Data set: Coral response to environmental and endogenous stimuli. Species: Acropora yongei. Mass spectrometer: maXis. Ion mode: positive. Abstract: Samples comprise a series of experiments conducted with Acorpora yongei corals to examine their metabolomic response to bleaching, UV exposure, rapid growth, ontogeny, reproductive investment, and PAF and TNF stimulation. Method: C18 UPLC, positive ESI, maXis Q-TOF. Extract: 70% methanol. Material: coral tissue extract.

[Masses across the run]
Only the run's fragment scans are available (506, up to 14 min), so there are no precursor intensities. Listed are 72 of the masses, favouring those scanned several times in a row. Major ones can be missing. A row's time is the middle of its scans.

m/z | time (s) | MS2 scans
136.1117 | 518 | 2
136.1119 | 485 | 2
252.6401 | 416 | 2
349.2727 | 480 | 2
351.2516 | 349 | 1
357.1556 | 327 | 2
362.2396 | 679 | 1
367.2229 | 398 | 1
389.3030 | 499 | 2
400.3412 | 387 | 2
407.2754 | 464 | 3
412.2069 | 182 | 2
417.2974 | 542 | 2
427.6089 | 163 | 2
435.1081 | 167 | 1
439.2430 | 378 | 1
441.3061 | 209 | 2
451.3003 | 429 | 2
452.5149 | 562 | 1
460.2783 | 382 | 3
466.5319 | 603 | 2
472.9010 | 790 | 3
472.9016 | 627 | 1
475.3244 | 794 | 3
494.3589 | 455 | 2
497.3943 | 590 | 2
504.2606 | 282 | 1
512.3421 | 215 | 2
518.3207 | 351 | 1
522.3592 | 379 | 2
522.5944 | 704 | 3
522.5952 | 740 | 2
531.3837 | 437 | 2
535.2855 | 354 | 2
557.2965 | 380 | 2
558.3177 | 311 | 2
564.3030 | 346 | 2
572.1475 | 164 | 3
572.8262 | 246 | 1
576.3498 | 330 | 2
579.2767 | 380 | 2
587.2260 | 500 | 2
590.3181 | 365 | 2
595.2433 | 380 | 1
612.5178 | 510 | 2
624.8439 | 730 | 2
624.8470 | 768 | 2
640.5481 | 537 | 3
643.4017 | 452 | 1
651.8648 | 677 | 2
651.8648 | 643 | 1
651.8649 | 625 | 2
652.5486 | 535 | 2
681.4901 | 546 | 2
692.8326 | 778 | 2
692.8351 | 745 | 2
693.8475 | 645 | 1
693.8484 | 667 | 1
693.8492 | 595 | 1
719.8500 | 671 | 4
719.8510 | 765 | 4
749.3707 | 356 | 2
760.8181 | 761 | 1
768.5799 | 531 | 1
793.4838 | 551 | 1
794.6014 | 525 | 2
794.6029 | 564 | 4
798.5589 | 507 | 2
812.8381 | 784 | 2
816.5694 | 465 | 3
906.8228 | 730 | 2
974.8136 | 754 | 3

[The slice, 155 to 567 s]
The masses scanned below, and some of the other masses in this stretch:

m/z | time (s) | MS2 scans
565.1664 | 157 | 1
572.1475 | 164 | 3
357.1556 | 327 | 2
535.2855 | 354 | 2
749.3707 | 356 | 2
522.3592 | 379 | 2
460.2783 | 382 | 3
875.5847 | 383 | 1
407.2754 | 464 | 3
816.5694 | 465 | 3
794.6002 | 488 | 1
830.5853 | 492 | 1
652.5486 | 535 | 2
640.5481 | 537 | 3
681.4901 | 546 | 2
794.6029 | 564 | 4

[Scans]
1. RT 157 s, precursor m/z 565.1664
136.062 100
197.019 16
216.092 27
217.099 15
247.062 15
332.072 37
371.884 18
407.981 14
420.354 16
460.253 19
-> Tentative composition C20H26N10O8P+. Estimated probability 0.57.
Structure candidates for C20H25N10O8P [M+H]+, most likely first: dApdA, Nc1ncnc2c1ncn2C1CC(O)C(COP(=O)(O)OC2CC(n3cnc4c(N)ncnc43)OC2CO)O1: 20%; Nc1ncnc2c1ncn2C1CC(O)C(COP(=O)(O)OCC2OC(n3cnc4c(N)ncnc43)CC2O)O1: 9%; Nc1ncnc2c1ncn2C1CC(O)C(COP(=O)(O)OC2CC(CO)OC2n2cnc3c(N)ncnc32)O1: 8%; Cc1cn(C2CC(N=[N+]=[N-])C(COP(=O)(O)OCC3CCC(n4cnc5c(N)ncnc54)O3)O2)c(=O)[nH]c1=O: 3%; none of these: 60%

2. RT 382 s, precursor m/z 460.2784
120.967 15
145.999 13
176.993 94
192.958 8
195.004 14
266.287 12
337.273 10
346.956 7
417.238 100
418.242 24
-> Tentatively the lipid LPE O-16:1 (C21H44NO6P, [M+Na]+). Estimated probability 0.60.
Annotated peaks: 417.238: C19H39NaO6P+ (loss of C2H5N); 337.273: C19H38NaO3+; 266.287: C18H36N+; 120.967: C2H2O4P+

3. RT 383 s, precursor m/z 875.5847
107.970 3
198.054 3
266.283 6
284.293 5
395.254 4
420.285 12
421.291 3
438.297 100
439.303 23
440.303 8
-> Comes out with scan 2, and the two masses fit one molecule, C21H44NO6P, as [M+Na]+ there and [2M+H]+ here. So this ion is probably C42H89N2O12P2+.
Annotated peaks: 284.293: C18H38NO+; 266.283: C18H36N+

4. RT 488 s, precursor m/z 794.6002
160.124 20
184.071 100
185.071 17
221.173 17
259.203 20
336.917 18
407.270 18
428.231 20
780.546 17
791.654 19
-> Tentative composition C46H85NO7P+. This scan alone may not settle the call. Much of the strong signal is not assigned to this ion.

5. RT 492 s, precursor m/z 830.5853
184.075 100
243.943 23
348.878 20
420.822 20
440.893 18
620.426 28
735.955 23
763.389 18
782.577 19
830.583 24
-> Tentative composition C45H85NO10P+.

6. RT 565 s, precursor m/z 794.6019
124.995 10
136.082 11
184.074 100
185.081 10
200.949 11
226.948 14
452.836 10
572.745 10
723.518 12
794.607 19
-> Ion C46H85NO7P+, likely [M+H]+ of C46H84NO7P; structure open. Estimated probability 0.75. Class: Glycerophospholipids.
Annotated peaks: 794.607: precursor; 185.081: C9H13O4+

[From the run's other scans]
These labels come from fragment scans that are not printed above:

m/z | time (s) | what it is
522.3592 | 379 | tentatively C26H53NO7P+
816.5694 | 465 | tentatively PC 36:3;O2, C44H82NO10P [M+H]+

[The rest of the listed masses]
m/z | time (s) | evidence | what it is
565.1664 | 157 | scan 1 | tentatively C20H26N10O8P+
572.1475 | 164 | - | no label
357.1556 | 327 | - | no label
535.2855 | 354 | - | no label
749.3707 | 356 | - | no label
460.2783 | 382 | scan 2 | tentatively LPE O-16:1, C21H44NO6P [M+Na]+
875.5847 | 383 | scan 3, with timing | probably [2M+H]+ of the molecule that gives 460.2783 (tentatively LPE O-16:1)
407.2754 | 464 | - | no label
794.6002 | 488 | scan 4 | tentatively C46H85NO7P+ (the spectrum may be mixed)
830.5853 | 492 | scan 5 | tentatively C45H85NO10P+
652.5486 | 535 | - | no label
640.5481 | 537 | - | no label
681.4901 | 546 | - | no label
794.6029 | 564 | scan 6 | probably C46H84NO7P [M+H]+

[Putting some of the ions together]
- At 382 s, 2 masses probably come from one molecule, tentatively LPE O-16:1 (C21H44NO6P): 460.2783 [M+Na]+ and 875.5847 [2M+H]+.